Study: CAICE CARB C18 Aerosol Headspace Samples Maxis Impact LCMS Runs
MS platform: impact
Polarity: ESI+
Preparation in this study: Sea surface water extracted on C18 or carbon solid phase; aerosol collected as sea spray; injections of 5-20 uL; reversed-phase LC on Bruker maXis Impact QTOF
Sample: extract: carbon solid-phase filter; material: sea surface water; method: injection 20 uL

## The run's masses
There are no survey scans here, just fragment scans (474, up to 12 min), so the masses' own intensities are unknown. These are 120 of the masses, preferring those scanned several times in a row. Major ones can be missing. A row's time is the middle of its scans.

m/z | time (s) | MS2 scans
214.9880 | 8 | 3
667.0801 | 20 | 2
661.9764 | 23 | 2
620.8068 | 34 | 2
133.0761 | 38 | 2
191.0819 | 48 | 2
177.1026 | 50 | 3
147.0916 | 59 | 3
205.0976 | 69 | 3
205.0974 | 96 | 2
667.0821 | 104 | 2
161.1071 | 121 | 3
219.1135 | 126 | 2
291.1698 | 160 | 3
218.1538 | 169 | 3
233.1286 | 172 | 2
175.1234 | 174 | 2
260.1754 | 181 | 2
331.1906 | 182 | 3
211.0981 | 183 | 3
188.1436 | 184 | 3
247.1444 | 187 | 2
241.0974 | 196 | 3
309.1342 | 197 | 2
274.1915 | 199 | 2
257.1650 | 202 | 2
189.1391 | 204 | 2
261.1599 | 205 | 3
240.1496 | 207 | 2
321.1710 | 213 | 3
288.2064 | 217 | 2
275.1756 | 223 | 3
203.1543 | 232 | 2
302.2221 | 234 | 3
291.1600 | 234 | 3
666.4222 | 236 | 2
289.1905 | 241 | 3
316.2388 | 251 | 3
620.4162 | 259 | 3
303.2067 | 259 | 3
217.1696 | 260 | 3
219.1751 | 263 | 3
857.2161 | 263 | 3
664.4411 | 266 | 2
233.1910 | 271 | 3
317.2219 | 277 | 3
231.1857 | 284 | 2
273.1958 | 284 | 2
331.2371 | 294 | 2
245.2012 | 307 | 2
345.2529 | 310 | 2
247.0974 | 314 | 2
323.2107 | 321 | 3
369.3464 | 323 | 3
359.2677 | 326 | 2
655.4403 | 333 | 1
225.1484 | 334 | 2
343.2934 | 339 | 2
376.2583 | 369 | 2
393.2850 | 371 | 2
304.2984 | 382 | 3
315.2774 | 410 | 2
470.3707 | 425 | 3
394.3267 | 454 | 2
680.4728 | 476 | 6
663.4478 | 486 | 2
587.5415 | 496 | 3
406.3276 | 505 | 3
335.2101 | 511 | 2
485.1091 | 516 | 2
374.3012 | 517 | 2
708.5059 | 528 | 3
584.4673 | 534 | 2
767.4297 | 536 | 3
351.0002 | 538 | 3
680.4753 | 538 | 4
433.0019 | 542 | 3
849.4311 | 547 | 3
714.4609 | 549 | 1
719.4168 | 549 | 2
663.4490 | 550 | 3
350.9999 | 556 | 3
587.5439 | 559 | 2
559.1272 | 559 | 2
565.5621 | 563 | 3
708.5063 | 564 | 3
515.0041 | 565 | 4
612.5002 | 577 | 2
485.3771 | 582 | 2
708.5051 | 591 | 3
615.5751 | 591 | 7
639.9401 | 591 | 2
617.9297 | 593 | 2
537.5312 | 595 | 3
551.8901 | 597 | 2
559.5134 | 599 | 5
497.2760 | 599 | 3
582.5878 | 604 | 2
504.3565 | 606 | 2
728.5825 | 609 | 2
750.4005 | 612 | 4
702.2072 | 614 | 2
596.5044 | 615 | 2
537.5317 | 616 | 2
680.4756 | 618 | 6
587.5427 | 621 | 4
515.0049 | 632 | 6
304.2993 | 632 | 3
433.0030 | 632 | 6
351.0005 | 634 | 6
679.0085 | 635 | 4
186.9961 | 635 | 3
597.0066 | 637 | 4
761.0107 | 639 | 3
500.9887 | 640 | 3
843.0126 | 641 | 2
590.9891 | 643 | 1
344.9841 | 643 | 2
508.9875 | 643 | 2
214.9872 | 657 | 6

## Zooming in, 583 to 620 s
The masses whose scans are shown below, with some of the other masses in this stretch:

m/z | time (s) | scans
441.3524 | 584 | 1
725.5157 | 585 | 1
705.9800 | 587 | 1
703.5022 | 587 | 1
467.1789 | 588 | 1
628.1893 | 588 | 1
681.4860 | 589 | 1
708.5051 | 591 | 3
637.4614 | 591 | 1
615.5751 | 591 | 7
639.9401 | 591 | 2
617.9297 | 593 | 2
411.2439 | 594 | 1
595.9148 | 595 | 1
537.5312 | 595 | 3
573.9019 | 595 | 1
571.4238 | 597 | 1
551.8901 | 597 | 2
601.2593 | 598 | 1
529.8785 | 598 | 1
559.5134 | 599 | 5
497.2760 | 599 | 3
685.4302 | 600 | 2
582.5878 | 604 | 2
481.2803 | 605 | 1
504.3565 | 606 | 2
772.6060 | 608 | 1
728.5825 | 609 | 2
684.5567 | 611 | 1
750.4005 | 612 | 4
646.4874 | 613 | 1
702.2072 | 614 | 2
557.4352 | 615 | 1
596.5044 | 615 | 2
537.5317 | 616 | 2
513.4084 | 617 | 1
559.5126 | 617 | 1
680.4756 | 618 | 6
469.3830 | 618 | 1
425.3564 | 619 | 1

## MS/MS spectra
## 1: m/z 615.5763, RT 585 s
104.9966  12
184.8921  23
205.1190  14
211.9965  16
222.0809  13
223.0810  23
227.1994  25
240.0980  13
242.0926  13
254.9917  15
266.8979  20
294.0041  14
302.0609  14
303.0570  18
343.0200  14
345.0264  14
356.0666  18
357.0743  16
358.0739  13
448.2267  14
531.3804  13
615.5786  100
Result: Tentative composition C38H76N2NaO2+. Another ion of the same compound would help confirm this. Some main peaks are unassigned, so the spectrum may be mixed.

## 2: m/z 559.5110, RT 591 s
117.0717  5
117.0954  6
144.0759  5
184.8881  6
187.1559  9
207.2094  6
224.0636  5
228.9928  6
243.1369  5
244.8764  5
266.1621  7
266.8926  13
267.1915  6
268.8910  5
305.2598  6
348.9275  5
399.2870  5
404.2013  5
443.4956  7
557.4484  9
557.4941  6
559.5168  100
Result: Tentative composition C34H68N2NaO2+. Another ion of the same compound would help confirm this.

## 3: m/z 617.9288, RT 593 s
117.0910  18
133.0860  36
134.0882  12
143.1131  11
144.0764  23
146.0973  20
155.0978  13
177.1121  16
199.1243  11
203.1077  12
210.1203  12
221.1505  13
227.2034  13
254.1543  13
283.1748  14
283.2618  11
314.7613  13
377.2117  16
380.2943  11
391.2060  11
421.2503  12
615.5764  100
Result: No formula scored well. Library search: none.

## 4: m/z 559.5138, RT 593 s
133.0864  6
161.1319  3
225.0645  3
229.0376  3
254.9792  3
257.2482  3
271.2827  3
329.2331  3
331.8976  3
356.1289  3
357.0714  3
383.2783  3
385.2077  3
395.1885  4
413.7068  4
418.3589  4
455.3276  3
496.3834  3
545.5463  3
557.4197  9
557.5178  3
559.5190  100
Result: The ion is C34H68N2NaO2+. Another ion of the same compound would help confirm this.

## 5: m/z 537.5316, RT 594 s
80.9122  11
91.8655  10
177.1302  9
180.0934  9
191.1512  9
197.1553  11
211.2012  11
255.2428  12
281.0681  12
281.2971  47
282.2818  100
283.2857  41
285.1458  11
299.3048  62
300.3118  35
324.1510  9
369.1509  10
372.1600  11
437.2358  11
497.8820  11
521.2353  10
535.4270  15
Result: Tentatively N-[2-(hexadecanoylamino)ethyl]hexadecanamide, CCCCCCCCCCCCCCCC(=O)NCCNC(=O)CCCCCCCCCCCCCCC or a related isomer (C34H68N2O2, [M+H]+). A better scan would help confirm this.
Peaks: 197.1553 C12H21O2+; 255.2428 C15H31N2O+; 281.2971 C18H37N2+; 282.2818 C18H36NO+; 299.3048 C18H39N2O+

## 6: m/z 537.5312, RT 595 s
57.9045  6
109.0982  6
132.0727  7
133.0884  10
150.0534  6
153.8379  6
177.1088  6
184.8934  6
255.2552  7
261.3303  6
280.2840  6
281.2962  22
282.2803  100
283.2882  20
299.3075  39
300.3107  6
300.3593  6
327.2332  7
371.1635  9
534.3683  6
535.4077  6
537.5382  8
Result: Tentatively N-[2-(hexadecanoylamino)ethyl]hexadecanamide, CCCCCCCCCCCCCCCC(=O)NCCNC(=O)CCCCCCCCCCCCCCC or a related isomer (C34H68N2O2, [M+H]+). A better scan would help confirm this.
Peaks: 281.2962 C18H37N2+; 282.2803 C18H36NO+; 299.3075 C18H39N2O+; 537.5382 C34H69N2O2+ precursor

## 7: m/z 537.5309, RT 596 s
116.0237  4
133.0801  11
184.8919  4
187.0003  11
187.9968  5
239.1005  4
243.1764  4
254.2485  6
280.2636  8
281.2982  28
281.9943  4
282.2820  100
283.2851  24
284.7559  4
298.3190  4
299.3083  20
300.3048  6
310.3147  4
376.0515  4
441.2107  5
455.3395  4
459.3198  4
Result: Tentatively N-[2-(hexadecanoylamino)ethyl]hexadecanamide, CCCCCCCCCCCCCCCC(=O)NCCNC(=O)CCCCCCCCCCCCCCC or a related isomer (C34H68N2O2, [M+H]+).
Peaks: 254.2485 C16H32NO+; 280.2636 C18H34NO+; 281.2982 C18H37N2+; 282.2820 C18H36NO+; 299.3083 C18H39N2O+

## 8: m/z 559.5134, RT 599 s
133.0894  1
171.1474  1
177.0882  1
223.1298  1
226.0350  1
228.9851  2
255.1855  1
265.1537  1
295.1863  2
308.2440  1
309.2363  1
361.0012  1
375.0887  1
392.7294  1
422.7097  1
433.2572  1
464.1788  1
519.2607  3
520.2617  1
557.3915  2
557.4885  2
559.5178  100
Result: Elutes with scan 5, and the two masses fit one molecule, C34H68N2O2, as [M+H]+ there and [M+Na]+ here. That would make the ion C34H68N2NaO2+.

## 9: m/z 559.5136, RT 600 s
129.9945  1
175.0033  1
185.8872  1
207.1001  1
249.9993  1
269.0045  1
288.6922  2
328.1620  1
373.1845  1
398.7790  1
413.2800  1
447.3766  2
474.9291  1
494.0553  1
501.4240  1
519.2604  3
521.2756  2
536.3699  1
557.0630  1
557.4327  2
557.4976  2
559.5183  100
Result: Elutes with scan 5, and the two masses fit one molecule, C34H68N2O2, as [M+H]+ there and [M+Na]+ here. The ion is then C34H68N2NaO2+.

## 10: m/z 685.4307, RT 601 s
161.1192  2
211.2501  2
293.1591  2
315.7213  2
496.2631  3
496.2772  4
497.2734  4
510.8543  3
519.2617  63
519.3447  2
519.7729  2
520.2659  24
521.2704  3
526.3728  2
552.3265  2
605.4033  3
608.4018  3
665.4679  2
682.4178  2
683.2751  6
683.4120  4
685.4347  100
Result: Tentative formulas, best first: C40H61O9+, score 0.12. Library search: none.

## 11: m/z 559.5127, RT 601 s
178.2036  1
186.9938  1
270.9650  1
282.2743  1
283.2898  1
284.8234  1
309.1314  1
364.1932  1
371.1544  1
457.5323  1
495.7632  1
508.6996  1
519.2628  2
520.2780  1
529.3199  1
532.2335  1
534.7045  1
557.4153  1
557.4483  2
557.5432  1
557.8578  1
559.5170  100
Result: Comes out with scan 5, and together they fit one molecule, C34H68N2O2, as [M+H]+ there and [M+Na]+ here. That would make the ion C34H68N2NaO2+.

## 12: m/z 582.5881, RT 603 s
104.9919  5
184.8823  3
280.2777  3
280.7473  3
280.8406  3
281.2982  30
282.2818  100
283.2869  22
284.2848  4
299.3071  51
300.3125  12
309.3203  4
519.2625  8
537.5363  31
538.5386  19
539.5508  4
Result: [M+NH4]+ of C36H72N2O2; probably N-[2-(hexadecanoylamino)ethyl]octadecanamide, CCCCCCCCCCCCCCCCCC(=O)NCCNC(=O)CCCCCCCCCCCCCCC or a near isomer.
Peaks: 281.2982 C18H37N2+; 282.2818 C18H36NO+; 299.3071 C18H39N2O+; 537.5363 C34H69N2O2+ (loss of C2H7N); 539.5508 C34H71N2O2+ (loss of C2H5N)

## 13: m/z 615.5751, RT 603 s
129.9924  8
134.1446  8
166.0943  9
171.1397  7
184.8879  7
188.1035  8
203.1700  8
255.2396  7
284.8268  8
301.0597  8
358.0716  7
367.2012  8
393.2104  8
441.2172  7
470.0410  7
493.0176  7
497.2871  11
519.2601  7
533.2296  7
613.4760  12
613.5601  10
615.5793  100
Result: Tentative composition C38H76N2NaO2+. Another ion of the same compound would help confirm this.

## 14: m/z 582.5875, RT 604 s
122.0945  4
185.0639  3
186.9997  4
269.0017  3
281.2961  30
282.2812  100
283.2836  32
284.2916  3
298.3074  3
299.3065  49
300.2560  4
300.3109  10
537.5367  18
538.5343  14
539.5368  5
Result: Tentative composition C36H76N3O2+.
Peaks: 281.2961 C18H37N2+; 282.2812 C18H36NO+; 299.3065 C18H39N2O+; 537.5367 C34H69N2O2+ (loss of C2H7N); 538.5343 C33H68N3O2+ (loss of C3H8)
Ranked candidates for C36H72N2O2 [M+NH4]+: N-[2-(hexadecanoylamino)ethyl]octadecanamide, CCCCCCCCCCCCCCCCCC(=O)NCCNC(=O)CCCCCCCCCCCCCCC 0.48; something else 0.52

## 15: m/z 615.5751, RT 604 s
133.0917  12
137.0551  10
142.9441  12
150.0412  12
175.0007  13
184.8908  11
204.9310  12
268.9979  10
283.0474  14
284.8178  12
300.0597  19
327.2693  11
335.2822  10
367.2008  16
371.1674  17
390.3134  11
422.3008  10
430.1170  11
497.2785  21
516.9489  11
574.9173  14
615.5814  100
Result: The ion is C38H76N2NaO2+. Another ion of the same compound would help confirm this. Some main peaks are unassigned, so the spectrum may be mixed.

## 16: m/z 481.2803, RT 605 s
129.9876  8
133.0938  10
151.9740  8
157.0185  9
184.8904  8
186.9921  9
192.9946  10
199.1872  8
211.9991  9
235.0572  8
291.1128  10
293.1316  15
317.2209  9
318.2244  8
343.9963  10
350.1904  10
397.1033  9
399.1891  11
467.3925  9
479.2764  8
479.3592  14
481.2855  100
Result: Tentative composition C30H38N2NaO2+. Another ion of the same compound would help confirm this.

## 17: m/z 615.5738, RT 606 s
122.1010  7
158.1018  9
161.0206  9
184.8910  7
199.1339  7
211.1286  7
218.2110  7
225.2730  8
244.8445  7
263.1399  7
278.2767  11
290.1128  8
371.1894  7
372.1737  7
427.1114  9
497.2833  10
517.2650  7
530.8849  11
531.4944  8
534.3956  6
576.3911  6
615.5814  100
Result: The ion is C38H76N2NaO2+. Another ion of the same compound would help confirm this.

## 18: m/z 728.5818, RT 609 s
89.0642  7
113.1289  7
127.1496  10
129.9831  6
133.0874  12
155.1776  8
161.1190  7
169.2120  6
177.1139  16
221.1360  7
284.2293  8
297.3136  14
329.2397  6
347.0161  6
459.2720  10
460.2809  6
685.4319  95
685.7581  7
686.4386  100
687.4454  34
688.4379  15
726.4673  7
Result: Low-mass fragments fit 155.1776 C11H23+, 127.1496 C9H19+. No formula scored well. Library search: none.

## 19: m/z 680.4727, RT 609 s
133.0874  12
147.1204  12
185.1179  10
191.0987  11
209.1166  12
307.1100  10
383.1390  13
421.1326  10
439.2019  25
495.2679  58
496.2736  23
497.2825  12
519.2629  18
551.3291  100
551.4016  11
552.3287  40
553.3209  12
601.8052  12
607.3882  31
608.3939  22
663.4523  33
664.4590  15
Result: Tentative composition C42H67NO4P+. A better scan would help confirm this.
Peaks: 383.1390 C22H24O4P+; 439.2019 C26H32O4P+; 495.2679 C30H40O4P+ (loss of C12H27N); 497.2825 C30H42O4P+ (loss of C12H25N); 551.3291 C34H48O4P+ (loss of C8H19N); 552.3287 C33H47NO4P+ (loss of C9H20); 607.3882 C38H56O4P+ (loss of C4H11N); 663.4523 C42H64O4P+ (loss of NH3)

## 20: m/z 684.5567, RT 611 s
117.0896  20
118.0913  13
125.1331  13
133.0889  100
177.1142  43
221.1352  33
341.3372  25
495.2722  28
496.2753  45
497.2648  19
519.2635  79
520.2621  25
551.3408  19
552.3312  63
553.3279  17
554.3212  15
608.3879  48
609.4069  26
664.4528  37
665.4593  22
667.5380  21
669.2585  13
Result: Tentative composition C36H78NO10+. The call may need more than this one scan. Some main peaks are unassigned, so the spectrum may be mixed.

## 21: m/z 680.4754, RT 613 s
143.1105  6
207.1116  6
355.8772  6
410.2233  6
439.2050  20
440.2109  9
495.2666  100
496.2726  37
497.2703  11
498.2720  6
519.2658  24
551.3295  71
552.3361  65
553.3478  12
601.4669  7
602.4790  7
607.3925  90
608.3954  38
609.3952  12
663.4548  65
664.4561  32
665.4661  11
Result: Tentative composition C42H67NO4P+.
Peaks: 439.2050 C26H32O4P+; 495.2666 C30H40O4P+ (loss of C12H27N); 498.2720 C29H41NO4P+ (loss of C13H26); 551.3295 C34H48O4P+ (loss of C8H19N); 553.3478 C34H50O4P+ (loss of C8H17N); 607.3925 C38H56O4P+ (loss of C4H11N); 663.4548 C42H64O4P+ (loss of NH3)

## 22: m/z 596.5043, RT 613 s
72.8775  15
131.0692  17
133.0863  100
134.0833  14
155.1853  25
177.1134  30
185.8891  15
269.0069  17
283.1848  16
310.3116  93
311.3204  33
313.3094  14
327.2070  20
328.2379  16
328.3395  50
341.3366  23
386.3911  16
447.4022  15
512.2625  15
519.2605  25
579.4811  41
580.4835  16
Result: Mass differences fit NH3 to 579.4811. No formula scored well. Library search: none.

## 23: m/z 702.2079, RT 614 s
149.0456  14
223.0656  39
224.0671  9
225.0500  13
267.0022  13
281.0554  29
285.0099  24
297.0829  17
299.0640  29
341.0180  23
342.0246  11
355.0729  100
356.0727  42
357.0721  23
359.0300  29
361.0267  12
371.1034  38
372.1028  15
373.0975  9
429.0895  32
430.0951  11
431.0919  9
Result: Likely siloxane background ion.

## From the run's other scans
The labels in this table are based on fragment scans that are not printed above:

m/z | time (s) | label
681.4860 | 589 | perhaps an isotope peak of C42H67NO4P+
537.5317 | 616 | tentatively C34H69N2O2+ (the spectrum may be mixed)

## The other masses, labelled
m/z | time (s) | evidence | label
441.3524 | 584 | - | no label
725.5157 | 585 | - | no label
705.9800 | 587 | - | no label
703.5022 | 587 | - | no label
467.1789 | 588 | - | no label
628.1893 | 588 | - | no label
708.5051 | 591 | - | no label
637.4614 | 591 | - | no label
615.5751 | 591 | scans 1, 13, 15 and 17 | tentatively C38H76N2NaO2+ (the spectrum may be mixed)
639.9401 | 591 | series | probably a PEG-type polymer or detergent, one of a series 44.026 Da apart in neutral mass
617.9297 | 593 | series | probably a PEG-type polymer or detergent, one of a series 44.026 Da apart in neutral mass
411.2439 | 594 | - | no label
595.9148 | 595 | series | probably a PEG-type polymer or detergent, one of a series 44.026 Da apart in neutral mass
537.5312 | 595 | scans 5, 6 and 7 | tentatively N-[2-(hexadecanoylamino)ethyl]hexadecanamide or an isomer, C34H68N2O2 [M+H]+, usually a lab contaminant
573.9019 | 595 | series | probably a PEG-type polymer or detergent, one of a series 44.026 Da apart in neutral mass
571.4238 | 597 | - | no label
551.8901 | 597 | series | probably a PEG-type polymer or detergent, one of a series 44.026 Da apart in neutral mass
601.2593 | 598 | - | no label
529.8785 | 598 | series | probably a PEG-type polymer or detergent, one of a series 44.026 Da apart in neutral mass
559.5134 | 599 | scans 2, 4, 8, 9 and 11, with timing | probably [M+Na]+ of the molecule that gives 537.5312 (tentatively N-[2-(hexadecanoylamino)ethyl]hexadecanamide or an isomer), usually a lab contaminant
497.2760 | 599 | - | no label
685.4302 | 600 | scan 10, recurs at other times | no label (perhaps background, or a peak's tail)
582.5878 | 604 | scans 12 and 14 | likely N-[2-(hexadecanoylamino)ethyl]octadecanamide or an isomer, C36H72N2O2 [M+NH4]+, usually a lab contaminant
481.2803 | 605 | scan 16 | tentatively C30H38N2NaO2+
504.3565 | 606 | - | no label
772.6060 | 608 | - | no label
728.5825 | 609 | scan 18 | no label
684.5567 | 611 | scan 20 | tentatively C36H78NO10+ (the spectrum may be mixed)
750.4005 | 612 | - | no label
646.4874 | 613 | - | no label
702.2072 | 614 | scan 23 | probably a siloxane background ion
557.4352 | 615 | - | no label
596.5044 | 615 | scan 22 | no label
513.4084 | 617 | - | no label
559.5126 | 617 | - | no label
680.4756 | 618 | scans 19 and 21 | tentatively C42H67NO4P+
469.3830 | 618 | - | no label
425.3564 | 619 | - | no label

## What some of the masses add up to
- At 595 s, 2 masses probably come from one molecule, tentatively N-[2-(hexadecanoylamino)ethyl]hexadecanamide or an isomer (C34H68N2O2), usually a lab contaminant: 537.5312 [M+H]+ and 559.5134 [M+Na]+.